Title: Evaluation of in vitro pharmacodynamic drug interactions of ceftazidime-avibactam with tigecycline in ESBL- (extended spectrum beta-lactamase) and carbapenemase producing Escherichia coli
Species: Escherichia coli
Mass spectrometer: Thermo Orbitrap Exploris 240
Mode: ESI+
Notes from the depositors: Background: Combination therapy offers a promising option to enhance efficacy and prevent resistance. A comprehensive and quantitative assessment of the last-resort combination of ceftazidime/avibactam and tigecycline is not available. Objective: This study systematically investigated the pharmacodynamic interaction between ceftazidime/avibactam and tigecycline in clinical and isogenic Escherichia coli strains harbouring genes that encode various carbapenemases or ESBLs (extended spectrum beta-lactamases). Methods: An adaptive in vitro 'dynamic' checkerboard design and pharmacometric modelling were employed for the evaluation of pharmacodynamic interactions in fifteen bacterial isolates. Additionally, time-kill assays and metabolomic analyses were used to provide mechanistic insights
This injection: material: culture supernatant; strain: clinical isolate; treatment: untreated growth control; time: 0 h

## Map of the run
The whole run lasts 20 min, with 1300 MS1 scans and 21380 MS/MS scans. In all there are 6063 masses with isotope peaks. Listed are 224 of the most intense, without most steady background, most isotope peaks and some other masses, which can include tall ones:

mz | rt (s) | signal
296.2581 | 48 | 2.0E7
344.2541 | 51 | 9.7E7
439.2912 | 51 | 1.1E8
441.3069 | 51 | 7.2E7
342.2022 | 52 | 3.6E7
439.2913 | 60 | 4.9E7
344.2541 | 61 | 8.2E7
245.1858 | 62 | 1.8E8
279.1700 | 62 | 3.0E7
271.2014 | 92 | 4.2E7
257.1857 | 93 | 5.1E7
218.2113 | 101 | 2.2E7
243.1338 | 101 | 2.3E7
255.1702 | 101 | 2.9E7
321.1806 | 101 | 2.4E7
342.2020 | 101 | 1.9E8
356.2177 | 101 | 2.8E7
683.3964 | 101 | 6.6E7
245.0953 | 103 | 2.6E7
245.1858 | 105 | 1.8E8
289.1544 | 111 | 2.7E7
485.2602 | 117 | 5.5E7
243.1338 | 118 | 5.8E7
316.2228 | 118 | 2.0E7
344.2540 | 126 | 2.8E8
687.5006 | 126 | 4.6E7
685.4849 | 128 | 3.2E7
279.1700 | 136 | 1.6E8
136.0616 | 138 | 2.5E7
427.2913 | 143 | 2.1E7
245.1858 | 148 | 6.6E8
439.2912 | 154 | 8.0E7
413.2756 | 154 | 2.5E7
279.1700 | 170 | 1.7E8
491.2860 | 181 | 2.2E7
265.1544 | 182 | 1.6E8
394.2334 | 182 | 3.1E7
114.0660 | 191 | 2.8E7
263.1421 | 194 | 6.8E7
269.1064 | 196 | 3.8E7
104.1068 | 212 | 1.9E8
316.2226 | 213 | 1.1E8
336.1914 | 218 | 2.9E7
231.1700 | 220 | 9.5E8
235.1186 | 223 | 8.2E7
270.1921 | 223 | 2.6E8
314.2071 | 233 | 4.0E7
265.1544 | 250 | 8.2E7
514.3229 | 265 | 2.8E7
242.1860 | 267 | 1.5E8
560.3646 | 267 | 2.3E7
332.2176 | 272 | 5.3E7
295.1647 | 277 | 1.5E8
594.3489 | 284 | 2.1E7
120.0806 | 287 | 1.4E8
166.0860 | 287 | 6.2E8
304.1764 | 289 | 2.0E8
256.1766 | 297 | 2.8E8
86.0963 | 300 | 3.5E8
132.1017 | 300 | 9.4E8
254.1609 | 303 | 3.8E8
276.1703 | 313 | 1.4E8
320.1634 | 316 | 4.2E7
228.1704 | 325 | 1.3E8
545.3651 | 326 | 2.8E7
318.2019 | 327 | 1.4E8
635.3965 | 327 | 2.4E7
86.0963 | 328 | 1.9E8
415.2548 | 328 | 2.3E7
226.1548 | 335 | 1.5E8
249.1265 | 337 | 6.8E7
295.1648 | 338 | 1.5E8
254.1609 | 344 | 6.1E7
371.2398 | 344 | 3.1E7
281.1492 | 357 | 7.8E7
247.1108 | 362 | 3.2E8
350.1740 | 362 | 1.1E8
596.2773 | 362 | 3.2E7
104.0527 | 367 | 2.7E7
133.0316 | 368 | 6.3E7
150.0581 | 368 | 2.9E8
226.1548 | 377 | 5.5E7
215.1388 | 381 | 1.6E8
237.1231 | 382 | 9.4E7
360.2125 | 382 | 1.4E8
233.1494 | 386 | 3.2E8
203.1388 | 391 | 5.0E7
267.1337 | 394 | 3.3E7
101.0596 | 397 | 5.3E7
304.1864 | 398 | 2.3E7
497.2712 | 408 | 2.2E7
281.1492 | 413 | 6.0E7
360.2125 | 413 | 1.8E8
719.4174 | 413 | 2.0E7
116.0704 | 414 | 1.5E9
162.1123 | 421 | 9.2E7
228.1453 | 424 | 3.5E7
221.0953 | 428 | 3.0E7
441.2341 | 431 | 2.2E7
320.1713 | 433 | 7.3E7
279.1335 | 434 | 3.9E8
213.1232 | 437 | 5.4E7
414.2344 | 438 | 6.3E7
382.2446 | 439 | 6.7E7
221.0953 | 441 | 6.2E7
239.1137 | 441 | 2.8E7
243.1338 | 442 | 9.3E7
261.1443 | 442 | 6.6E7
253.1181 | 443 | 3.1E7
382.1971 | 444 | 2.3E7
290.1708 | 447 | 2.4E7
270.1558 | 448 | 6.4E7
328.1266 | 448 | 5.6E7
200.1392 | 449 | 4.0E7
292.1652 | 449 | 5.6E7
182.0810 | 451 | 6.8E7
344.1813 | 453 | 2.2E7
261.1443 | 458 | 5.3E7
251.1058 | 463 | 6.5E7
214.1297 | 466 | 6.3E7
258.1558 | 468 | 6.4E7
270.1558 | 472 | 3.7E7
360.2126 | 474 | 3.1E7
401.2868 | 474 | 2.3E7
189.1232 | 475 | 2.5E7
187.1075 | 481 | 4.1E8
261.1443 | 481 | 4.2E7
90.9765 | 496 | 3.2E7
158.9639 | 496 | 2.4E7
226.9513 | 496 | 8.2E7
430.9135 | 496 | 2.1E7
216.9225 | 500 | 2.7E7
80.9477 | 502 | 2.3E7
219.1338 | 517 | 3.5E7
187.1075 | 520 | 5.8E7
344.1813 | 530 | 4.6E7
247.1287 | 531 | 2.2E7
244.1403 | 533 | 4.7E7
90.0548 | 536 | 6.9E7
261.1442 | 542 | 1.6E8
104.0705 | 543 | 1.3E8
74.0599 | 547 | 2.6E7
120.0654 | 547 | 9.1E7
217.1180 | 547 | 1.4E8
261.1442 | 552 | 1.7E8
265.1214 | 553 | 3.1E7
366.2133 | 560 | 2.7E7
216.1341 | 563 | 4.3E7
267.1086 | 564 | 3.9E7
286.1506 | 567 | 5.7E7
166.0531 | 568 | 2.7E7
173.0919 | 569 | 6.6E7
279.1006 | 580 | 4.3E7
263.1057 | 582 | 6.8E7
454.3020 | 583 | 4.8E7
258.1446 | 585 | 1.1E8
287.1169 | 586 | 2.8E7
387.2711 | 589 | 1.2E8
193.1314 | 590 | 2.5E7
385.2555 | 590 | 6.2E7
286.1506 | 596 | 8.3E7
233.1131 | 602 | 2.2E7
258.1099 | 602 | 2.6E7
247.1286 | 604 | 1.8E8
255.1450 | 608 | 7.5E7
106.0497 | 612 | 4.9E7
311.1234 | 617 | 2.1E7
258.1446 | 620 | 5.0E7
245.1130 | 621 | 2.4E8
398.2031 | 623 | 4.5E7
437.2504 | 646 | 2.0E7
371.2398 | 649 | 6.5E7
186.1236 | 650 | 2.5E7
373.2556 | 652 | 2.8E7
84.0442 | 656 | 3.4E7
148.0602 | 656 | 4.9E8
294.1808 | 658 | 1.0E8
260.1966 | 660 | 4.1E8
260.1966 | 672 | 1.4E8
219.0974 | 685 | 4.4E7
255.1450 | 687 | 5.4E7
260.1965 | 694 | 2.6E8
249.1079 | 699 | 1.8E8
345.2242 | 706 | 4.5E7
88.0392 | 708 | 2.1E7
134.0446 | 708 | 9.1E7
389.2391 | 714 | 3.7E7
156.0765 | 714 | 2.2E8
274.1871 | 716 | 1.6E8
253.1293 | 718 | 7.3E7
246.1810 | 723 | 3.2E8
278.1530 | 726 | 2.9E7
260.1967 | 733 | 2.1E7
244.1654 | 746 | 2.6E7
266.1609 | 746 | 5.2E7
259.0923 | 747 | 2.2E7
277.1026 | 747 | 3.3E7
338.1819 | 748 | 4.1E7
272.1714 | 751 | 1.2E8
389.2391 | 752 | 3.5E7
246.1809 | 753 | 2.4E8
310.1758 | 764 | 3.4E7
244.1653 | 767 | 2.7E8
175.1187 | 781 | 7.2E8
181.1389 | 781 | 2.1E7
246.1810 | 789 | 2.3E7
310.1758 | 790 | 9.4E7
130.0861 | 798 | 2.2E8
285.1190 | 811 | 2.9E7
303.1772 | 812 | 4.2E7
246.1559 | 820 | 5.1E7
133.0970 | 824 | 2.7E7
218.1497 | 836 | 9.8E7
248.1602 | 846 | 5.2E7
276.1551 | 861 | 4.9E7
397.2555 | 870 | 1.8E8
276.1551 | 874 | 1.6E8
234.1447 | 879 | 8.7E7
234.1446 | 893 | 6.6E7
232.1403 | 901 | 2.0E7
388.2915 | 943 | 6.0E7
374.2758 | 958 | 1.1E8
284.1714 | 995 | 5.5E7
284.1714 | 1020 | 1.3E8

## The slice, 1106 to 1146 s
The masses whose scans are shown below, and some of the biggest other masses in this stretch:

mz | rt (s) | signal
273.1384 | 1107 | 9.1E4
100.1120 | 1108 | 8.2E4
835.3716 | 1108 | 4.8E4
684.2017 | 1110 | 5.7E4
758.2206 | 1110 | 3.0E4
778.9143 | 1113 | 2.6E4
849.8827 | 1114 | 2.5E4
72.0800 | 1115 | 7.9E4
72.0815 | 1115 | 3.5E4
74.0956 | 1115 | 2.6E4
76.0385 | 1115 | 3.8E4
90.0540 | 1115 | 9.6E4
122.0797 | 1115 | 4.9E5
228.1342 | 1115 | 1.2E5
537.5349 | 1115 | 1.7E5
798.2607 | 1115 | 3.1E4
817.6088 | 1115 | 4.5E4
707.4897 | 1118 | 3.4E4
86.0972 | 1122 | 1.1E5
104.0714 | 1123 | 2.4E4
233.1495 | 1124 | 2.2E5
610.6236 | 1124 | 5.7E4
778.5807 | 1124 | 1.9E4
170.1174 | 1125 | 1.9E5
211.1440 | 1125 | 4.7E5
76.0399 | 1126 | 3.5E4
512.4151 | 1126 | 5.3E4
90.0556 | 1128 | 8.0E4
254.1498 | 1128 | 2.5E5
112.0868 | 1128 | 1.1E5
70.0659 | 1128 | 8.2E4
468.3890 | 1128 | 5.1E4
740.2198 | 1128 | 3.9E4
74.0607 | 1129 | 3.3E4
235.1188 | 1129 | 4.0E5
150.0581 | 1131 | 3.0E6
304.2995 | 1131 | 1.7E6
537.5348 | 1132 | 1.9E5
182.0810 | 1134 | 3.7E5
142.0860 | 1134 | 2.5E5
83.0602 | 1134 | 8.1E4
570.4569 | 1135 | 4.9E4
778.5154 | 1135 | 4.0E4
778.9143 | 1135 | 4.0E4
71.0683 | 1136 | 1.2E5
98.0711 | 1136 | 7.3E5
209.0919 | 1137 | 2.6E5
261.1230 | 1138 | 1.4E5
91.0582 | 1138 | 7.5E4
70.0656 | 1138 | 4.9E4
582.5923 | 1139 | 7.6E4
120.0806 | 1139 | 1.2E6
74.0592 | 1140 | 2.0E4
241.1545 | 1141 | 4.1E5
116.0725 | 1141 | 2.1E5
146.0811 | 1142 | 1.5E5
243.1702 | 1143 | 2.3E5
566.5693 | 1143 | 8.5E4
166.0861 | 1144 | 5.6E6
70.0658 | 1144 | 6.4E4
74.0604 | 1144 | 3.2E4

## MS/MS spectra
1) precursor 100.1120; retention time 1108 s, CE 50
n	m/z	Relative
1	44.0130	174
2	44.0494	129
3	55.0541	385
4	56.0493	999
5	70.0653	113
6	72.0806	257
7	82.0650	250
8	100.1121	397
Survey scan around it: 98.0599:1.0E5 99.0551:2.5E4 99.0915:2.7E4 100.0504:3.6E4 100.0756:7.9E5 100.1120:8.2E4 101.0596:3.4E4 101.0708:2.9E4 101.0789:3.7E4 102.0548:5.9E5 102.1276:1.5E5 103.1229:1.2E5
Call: Likely formula C6H13N ([M+H]+, ion C6H14N+). The spectrum may be mixed.
Candidates for C6H13N [M+H]+, with the chance of each:
  Cyclohexylamine, NC1CCCCC1, p=5%
  4-Methylpiperidine, CC1CCNCC1, p=5%
  Hexamethyleneimine, C1CCCNCC1, p=4%
  not listed, p=86%
Fragment ions:
  100.1121 C6H14N+ (precursor)
  72.0806 C4H10N+
  70.0653 C4H8N+
  56.0493 C3H6N+
  55.0541 C4H7+
  44.0494 C2H6N+

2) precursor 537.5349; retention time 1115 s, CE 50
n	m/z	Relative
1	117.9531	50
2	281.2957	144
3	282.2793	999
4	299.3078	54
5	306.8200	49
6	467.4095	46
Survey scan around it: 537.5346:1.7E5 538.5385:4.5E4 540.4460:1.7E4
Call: Likely formula C34H68N2O2 ([M+H]+, ion C34H69N2O2+). Likely class: Fatty Acyls.
Candidates for C34H68N2O2 [M+H]+, with the chance of each:
  N-[2-(hexadecanoylamino)ethyl]hexadecanamide, CCCCCCCCCCCCCCCC(=O)NCCNC(=O)CCCCCCCCCCCCCCC, p=55%
  2-hexyl-N-[2-(2-hexyldecanoylamino)ethyl]decanamide, CCCCCCCCC(CCCCCC)C(=O)NCCNC(=O)C(CCCCCC)CCCCCCCC, p=4%
  not listed, p=41%
Fragment ions:
  282.2793 C18H36NO+
  281.2957 C18H37N2+

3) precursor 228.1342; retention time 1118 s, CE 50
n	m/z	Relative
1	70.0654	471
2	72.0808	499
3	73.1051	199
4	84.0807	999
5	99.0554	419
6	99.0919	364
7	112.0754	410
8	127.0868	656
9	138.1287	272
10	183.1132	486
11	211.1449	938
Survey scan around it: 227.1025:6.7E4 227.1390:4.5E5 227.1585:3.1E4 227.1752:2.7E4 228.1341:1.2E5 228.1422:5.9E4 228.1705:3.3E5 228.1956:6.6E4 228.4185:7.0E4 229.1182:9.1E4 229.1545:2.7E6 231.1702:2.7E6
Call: Ion formula C10H18N3O3+; adduct and structure open. Another ion of the same compound would help confirm this.
Fragment ions:
  183.1132 C9H15N2O2+
  127.0868 C6H11N2O+
  112.0754 C6H10NO+
  99.0919 C5H11N2+
  99.0554 C4H7N2O+
  84.0807 C5H10N+
  72.0808 C4H10N+
  70.0654 C4H8N+

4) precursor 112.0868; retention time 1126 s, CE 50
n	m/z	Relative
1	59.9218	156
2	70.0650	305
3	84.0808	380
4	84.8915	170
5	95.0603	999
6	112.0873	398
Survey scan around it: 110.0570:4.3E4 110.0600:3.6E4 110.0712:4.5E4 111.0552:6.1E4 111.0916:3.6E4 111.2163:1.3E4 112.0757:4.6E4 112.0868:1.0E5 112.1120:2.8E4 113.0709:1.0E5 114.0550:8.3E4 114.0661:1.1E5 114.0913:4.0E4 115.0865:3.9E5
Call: Ion formula C5H10N3+; adduct and structure open.
Fragment ions:
  112.0873 C5H10N3+ (precursor)
  95.0603 C5H7N2+
  70.0650 C4H8N+

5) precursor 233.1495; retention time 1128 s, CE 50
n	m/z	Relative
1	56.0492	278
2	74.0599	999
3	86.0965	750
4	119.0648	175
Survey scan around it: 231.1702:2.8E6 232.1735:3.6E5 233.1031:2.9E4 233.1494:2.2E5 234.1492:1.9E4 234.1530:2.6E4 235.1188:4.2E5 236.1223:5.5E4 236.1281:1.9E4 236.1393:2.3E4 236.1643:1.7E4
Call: Likely formula C10H20N2O4 ([M+H]+, ion C10H21N2O4+). Likely class: Carboxylic acids and derivatives.
Candidates for C10H20N2O4 [M+H]+, with the chance of each:
  Threonylleucine, CC(C)CC(NC(=O)C(N)C(C)O)C(=O)O, p=11%
  Thr-Ile, CCC(C)C(NC(=O)C(N)C(C)O)C(=O)O, p=5%
  not listed, p=84%
Fragment ions:
  86.0965 C5H12N+
  74.0599 C3H8NO+
  56.0492 C3H6N+

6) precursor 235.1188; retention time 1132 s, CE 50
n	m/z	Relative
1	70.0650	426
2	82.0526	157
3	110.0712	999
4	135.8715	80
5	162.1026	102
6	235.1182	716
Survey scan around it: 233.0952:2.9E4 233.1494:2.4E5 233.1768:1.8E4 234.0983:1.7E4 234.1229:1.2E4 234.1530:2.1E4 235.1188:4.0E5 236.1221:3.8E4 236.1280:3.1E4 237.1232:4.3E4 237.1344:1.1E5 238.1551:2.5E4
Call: Ion formula C11H15N4O2+; adduct and structure open. Likely class: Carboxylic acids and derivatives.
Fragment ions:
  235.1182 C11H15N4O2+ (precursor)
  162.1026 C9H12N3+
  110.0712 C5H8N3+
  70.0650 C4H8N+

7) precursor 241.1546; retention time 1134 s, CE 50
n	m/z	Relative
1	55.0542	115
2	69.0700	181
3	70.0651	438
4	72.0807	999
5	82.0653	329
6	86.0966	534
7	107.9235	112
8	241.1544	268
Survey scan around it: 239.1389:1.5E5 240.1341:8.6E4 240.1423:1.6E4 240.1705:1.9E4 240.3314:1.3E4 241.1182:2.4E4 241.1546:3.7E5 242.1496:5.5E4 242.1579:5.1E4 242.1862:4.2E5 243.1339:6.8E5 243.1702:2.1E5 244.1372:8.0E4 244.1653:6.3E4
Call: Ion formula C12H21N2O3+; adduct and structure open. Likely class: Carboxylic acids and derivatives.
Fragment ions:
  241.1544 C12H21N2O3+ (precursor)
  86.0966 C5H12N+
  82.0653 C5H8N+
  72.0807 C4H10N+
  70.0651 C4H8N+
  69.0700 C5H9+
  55.0542 C4H7+

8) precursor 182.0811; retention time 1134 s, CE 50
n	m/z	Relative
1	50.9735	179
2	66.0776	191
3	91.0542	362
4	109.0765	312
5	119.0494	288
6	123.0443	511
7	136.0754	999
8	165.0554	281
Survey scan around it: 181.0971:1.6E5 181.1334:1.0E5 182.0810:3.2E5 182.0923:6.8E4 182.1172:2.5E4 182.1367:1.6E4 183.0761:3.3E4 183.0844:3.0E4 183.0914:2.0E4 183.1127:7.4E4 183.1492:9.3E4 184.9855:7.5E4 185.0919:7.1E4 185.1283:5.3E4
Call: Formula C9H11NO3, ion [M+H]+. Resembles Tyrosine (NC(Cc1ccc(O)cc1)C(=O)O) but not peak for peak; possibly an isomer. Compound class: Carboxylic acids and derivatives.
Fragment ions:
  165.0554 C9H9O3+
  136.0754 C8H10NO+
  123.0443 C7H7O2+
  119.0494 C8H7O+
  91.0542 C7H7+

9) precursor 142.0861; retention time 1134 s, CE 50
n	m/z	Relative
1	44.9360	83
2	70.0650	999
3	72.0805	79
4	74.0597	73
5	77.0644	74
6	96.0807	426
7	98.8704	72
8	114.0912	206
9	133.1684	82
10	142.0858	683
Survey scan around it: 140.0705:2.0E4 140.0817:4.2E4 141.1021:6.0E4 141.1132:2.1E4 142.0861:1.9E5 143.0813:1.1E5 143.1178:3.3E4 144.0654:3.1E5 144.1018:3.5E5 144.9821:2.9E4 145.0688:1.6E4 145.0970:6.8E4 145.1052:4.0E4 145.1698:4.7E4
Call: Ion formula C7H12NO2+; adduct and structure open.
Fragment ions:
  142.0858 C7H12NO2+ (precursor)
  114.0912 C6H12NO+
  96.0807 C6H10N+
  74.0597 C3H8NO+
  72.0805 C4H10N+
  70.0650 C4H8N+

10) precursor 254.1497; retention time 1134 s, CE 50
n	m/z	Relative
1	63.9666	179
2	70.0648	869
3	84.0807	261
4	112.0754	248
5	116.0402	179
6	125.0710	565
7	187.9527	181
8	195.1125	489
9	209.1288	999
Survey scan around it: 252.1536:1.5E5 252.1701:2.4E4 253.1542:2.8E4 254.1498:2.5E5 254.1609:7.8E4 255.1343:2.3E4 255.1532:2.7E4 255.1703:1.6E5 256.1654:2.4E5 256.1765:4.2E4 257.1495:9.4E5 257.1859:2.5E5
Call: Ion formula C12H20N3O3+; adduct and structure open. Likely class: Carboxylic acids and derivatives.
Fragment ions:
  209.1288 C11H17N2O2+
  195.1125 C10H15N2O2+
  125.0710 C6H9N2O+
  112.0754 C6H10NO+
  84.0807 C5H10N+
  70.0648 C4H8N+

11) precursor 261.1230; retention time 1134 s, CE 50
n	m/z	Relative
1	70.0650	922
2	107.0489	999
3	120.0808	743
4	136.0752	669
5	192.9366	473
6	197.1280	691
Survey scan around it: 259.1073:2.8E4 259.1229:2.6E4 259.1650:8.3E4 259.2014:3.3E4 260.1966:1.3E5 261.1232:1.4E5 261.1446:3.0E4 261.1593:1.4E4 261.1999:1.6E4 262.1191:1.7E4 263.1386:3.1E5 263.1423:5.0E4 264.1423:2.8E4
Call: cyclo(tyrosyl-prolyl), O=C1NC(Cc2ccc(O)cc2)C(=O)N2CCCC12 or a close isomer (C14H16N2O3, [M+H]+). Likely class: Carboxylic acids and derivatives.
Candidates for C14H16N2O3 [M+H]+, with the chance of each:
  cyclo(tyrosyl-prolyl), O=C1NC(Cc2ccc(O)cc2)C(=O)N2CCCC12, p=45%
  not listed, p=55%
Fragment ions:
  136.0752 C8H10NO+
  120.0808 C8H10N+
  107.0489 C7H7O+
  70.0650 C4H8N+

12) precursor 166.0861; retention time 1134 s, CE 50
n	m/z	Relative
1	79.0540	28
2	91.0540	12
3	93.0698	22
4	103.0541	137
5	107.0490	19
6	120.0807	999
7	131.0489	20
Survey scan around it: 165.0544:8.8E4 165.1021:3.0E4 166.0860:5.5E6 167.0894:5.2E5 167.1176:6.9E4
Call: Level 2: Phenylalanine | C9H11NO2 | [M+H]+ | C(N)(Cc1ccccc1)C(=O)O No standard was run, so an isomer is possible. Compound class: Carboxylic acids and derivatives.
Fragment ions:
  131.0489 C9H7O+
  120.0807 C8H10N+
  107.0490 C7H7O+
  103.0541 C8H7+
  93.0698 C7H9+
  91.0540 C7H7+
  79.0540 C6H7+

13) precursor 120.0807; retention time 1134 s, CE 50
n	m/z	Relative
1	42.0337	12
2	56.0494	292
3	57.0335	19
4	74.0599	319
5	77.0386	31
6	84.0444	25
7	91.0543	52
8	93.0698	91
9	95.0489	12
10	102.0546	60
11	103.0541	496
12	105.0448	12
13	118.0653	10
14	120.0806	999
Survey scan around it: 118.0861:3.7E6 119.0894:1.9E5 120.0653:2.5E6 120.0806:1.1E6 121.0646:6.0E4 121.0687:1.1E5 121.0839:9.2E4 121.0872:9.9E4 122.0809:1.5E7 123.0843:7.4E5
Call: Ion formula C8H10N+; adduct and structure open. Possibly formed in the source.
Fragment ions:
  120.0806 C8H10N+ (precursor)
  103.0541 C8H7+
  93.0698 C7H9+
  91.0543 C7H7+
  77.0386 C6H5+
  56.0494 C3H6N+

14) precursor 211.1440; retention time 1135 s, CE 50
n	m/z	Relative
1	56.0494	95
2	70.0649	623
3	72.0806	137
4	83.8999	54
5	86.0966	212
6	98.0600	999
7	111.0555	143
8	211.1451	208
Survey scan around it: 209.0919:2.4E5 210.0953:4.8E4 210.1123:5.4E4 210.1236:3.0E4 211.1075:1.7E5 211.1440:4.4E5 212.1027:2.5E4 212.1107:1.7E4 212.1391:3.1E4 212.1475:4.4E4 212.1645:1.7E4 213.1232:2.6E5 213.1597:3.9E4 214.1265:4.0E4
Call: Ion formula C11H19N2O2+; adduct and structure open. Likely class: Carboxylic acids and derivatives.
Fragment ions:
  211.1451 C11H19N2O2+ (precursor)
  111.0555 C5H7N2O+
  98.0600 C5H8NO+
  86.0966 C5H12N+
  72.0806 C4H10N+
  70.0649 C4H8N+
  56.0494 C3H6N+

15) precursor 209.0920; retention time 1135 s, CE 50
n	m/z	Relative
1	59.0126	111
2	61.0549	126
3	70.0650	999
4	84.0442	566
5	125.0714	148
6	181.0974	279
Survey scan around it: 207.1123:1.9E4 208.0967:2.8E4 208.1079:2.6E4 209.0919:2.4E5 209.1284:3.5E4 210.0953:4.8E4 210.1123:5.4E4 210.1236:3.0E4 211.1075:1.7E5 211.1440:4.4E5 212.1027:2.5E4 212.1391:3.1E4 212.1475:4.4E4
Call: Ion formula C10H13N2O3+; adduct and structure open. Likely class: Carboxylic acids and derivatives.
Candidates, with the chance of each:
  1,7-diazatricyclo[7.3.0.03,7]dodecane-2,6,8-trione, O=C1C2CCC(=O)N2C(=O)C2CCCN12 as [M+H]+, p=21%
  Cyclo(Pro-Glu), O=C(O)CCC1NC(=O)C2CCCN2C1=O as [M+H-H2O]+, p=10%
  PyroGlu-Pro, O=C1CCC(C(=O)N2CCCC2C(=O)O)N1 as [M+H-H2O]+, p=6%
  not listed, p=63%
Fragment ions:
  181.0974 C9H13N2O2+
  125.0714 C6H9N2O+
  84.0442 C4H6NO+
  70.0650 C4H8N+
  59.0126 C2H3O2+

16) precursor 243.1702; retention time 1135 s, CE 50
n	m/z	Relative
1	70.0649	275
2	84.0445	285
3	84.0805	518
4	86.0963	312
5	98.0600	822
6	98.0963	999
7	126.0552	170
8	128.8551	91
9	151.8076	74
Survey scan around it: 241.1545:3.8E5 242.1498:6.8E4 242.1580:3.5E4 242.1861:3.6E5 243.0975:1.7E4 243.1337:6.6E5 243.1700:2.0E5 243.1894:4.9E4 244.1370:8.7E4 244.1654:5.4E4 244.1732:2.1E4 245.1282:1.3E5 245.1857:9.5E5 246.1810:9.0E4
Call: Ion formula C12H23N2O3+; adduct and structure open.
Fragment ions:
  126.0552 C6H8NO2+
  98.0963 C6H12N+
  98.0600 C5H8NO+
  86.0963 C5H12N+
  84.0805 C5H10N+
  84.0445 C4H6NO+
  70.0649 C4H8N+

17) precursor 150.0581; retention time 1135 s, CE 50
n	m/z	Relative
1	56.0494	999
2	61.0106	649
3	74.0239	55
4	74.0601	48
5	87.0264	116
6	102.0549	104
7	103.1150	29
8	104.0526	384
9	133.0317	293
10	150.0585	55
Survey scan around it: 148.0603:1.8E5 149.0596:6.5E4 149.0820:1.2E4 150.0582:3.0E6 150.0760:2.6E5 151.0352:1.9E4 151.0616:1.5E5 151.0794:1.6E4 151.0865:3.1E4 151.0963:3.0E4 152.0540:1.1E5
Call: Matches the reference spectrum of Methionine. Formula C5H11NO2S, ion [M+H]+, structure CSCCC(N)C(=O)O. (Carboxylic acids and derivatives).
Fragment ions:
  150.0585 C5H12NO2S+ (precursor)
  133.0317 C5H9O2S+
  104.0526 C4H10NS+
  102.0549 C4H8NO2+
  87.0264 C4H7S+
  74.0601 C3H8NO+
  74.0239 C2H4NO2+
  61.0106 C2H5S+
  56.0494 C3H6N+

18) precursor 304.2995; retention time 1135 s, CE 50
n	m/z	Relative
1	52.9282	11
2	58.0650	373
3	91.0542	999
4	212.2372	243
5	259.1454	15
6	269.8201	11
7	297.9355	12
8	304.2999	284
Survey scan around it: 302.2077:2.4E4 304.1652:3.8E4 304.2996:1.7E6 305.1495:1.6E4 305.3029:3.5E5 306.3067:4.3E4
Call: Ion formula C21H38N+; adduct and structure open. Likely class: Benzene and substituted derivatives.
Fragment ions:
  304.2999 C21H38N+ (precursor)
  212.2372 C14H30N+
  91.0542 C7H7+
  58.0650 C3H8N+

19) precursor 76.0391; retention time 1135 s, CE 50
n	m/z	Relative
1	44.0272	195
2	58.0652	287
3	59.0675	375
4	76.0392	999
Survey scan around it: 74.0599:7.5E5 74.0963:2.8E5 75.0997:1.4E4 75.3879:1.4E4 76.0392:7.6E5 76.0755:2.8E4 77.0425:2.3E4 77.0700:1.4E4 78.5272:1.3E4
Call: Best ion formula, uncertain: C2H6NO2+. A better scan would help confirm this.

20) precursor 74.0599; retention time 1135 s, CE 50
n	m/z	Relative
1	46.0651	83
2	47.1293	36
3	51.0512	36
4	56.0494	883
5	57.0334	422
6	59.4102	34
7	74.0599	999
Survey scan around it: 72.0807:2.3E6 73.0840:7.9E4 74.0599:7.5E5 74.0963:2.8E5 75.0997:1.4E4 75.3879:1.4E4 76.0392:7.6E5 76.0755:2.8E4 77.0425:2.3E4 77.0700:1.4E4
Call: Likely formula C3H7NO ([M+H]+, ion C3H8NO+).
Candidates for C3H7NO [M+H]+, with the chance of each:
  Aminoacetone, CC(=O)CN, p=39%
  Propanamide, CCC(N)=O, p=9%
  2-aminoprop-2-en-1-ol, C=C(N)CO, p=3%
  not listed, p=49%
Fragment ions:
  74.0599 C3H8NO+ (precursor)
  57.0334 C3H5O+
  56.0494 C3H6N+
  46.0651 C2H8N+

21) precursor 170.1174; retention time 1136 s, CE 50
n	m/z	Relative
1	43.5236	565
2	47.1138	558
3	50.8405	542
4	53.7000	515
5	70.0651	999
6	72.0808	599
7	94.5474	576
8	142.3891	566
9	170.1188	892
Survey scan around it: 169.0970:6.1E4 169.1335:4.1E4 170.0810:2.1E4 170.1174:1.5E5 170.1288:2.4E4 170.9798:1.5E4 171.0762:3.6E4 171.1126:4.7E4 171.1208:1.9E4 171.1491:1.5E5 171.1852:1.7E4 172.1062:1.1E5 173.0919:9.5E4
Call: Ion formula C9H16NO2+; adduct and structure open. Much of the strong signal is not assigned to this ion.

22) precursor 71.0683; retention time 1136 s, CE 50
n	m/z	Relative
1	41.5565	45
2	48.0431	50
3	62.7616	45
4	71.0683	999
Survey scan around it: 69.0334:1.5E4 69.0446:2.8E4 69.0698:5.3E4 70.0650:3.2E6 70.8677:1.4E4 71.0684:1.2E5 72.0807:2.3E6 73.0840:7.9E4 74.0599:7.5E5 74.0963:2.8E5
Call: Best ion formula, uncertain: C4H8N+. What was isolated is the M+1 isotope of that ion.

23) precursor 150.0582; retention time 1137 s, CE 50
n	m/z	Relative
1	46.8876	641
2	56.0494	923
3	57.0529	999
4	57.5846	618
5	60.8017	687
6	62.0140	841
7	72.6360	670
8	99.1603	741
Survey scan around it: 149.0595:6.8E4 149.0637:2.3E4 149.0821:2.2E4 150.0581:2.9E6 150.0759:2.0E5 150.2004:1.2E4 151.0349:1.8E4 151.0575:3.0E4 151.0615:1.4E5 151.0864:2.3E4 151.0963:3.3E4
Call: Likely formula C5H11NO2S ([M+H]+, ion C5H12NO2S+). Much of the strong signal is not assigned to this ion.

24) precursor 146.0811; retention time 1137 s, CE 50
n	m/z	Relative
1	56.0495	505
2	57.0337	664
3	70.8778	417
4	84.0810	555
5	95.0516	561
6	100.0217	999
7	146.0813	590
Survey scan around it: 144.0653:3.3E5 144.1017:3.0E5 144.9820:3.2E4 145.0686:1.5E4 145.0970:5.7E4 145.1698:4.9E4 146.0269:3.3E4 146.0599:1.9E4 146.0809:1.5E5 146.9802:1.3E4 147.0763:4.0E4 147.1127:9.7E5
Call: Best ion formula, uncertain: C6H12NO3+.

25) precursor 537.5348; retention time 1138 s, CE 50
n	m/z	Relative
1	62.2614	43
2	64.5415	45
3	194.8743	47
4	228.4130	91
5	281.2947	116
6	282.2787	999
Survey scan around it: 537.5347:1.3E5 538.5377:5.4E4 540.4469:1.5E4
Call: Tentatively N-[2-(hexadecanoylamino)ethyl]hexadecanamide, CCCCCCCCCCCCCCCC(=O)NCCNC(=O)CCCCCCCCCCCCCCC or a related isomer (C34H68N2O2, [M+H]+). Likely class: Fatty Acyls.
Fragment ions:
  282.2787 C18H36NO+
  281.2947 C18H37N2+

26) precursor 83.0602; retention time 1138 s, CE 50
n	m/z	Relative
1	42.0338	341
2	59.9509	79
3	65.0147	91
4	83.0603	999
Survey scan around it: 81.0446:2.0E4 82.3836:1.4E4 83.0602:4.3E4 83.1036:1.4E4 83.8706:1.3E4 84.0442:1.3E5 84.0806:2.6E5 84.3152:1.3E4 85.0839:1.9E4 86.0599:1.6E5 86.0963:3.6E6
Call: Ion formula C4H7N2+; adduct and structure open. Possibly formed in the source.
Fragment ions:
  83.0603 C4H7N2+ (precursor)
  42.0338 C2H4N+

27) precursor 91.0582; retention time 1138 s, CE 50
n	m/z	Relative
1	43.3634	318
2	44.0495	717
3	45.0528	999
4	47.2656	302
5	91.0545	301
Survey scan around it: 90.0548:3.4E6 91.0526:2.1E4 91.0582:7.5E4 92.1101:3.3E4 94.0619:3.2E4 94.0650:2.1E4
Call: Ion formula C3H8NO2+; adduct and structure open. What was isolated is the M+1 isotope of that ion.

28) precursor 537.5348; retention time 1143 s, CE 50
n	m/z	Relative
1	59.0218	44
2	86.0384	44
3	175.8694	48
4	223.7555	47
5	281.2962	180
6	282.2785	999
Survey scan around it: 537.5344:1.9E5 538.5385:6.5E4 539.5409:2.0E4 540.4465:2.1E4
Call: Ion formula C34H69N2O2+; adduct and structure open. Likely class: Fatty Acyls.
Fragment ions:
  282.2785 C18H36NO+

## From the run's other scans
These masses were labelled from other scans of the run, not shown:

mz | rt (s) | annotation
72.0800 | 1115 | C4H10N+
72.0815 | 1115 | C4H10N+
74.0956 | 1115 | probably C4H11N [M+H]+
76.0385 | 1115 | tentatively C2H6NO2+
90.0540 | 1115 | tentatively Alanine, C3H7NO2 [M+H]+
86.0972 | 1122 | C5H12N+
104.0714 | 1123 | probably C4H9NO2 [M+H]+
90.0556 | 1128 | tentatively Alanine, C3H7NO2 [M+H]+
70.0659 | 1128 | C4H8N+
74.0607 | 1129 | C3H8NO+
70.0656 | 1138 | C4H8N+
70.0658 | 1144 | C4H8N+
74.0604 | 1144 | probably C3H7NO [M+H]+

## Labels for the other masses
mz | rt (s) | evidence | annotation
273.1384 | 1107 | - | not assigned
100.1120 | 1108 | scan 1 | probably C6H13N [M+H]+ (the spectrum may be mixed)
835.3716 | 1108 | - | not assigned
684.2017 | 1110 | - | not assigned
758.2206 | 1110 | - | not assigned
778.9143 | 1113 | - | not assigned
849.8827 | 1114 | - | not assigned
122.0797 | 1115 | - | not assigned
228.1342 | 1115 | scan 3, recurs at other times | probably C10H18N3O3+ (perhaps background, or a peak's tail)
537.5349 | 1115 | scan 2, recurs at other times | probably C34H68N2O2 [M+H]+ (perhaps background, or a peak's tail)
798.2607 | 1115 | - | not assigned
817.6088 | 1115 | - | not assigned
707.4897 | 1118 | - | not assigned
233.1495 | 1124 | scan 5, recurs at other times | probably C10H20N2O4 [M+H]+ (perhaps background, or a peak's tail)
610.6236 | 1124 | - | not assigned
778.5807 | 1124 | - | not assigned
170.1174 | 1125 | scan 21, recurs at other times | probably C9H16NO2+ (the spectrum may be mixed) (perhaps background, or a peak's tail)
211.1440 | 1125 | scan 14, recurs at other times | C11H19N2O2+ (perhaps background, or a peak's tail)
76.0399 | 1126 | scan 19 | tentatively C2H6NO2+
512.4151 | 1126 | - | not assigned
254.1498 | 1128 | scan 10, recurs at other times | C12H20N3O3+ (perhaps background, or a peak's tail)
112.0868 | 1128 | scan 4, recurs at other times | C5H10N3+ (perhaps background, or a peak's tail)
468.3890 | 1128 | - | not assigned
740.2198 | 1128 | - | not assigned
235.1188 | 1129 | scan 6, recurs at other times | C11H15N4O2+ (perhaps background, or a peak's tail)
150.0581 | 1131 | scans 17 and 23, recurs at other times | putatively Methionine, C5H11NO2S [M+H]+ (perhaps background, or a peak's tail)
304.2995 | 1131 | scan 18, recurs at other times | C21H38N+ (perhaps background, or a peak's tail)
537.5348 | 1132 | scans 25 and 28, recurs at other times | tentatively N-[2-(hexadecanoylamino)ethyl]hexadecanamide or an isomer, C34H68N2O2 [M+H]+, usually a lab contaminant (perhaps background, or a peak's tail)
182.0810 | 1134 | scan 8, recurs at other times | tentatively Tyrosine or an isomer, C9H11NO3 [M+H]+ (perhaps background, or a peak's tail)
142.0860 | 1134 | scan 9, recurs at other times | C7H12NO2+ (perhaps background, or a peak's tail)
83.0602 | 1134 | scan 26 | C4H7N2+
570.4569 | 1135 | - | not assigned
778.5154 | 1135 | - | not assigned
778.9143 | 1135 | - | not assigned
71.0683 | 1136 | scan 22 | perhaps an isotope peak of C4H8N+
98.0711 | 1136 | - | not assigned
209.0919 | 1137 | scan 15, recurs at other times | C10H13N2O3+ (perhaps background, or a peak's tail)
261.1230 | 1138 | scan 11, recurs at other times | cyclo(tyrosyl-prolyl) or an isomer, C14H16N2O3 [M+H]+ (perhaps background, or a peak's tail)
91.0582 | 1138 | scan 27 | perhaps an isotope peak of C3H8NO2+
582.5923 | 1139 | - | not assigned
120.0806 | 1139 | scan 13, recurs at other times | C8H10N+ (perhaps background, or a peak's tail)
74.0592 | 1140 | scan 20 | probably C3H7NO [M+H]+
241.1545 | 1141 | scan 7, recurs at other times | C12H21N2O3+ (perhaps background, or a peak's tail)
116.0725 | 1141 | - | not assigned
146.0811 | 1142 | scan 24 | tentatively C6H12NO3+
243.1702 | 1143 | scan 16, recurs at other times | C12H23N2O3+ (perhaps background, or a peak's tail)
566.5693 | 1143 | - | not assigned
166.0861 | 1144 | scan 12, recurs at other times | putatively Phenylalanine, C9H11NO2 [M+H]+ (perhaps background, or a peak's tail)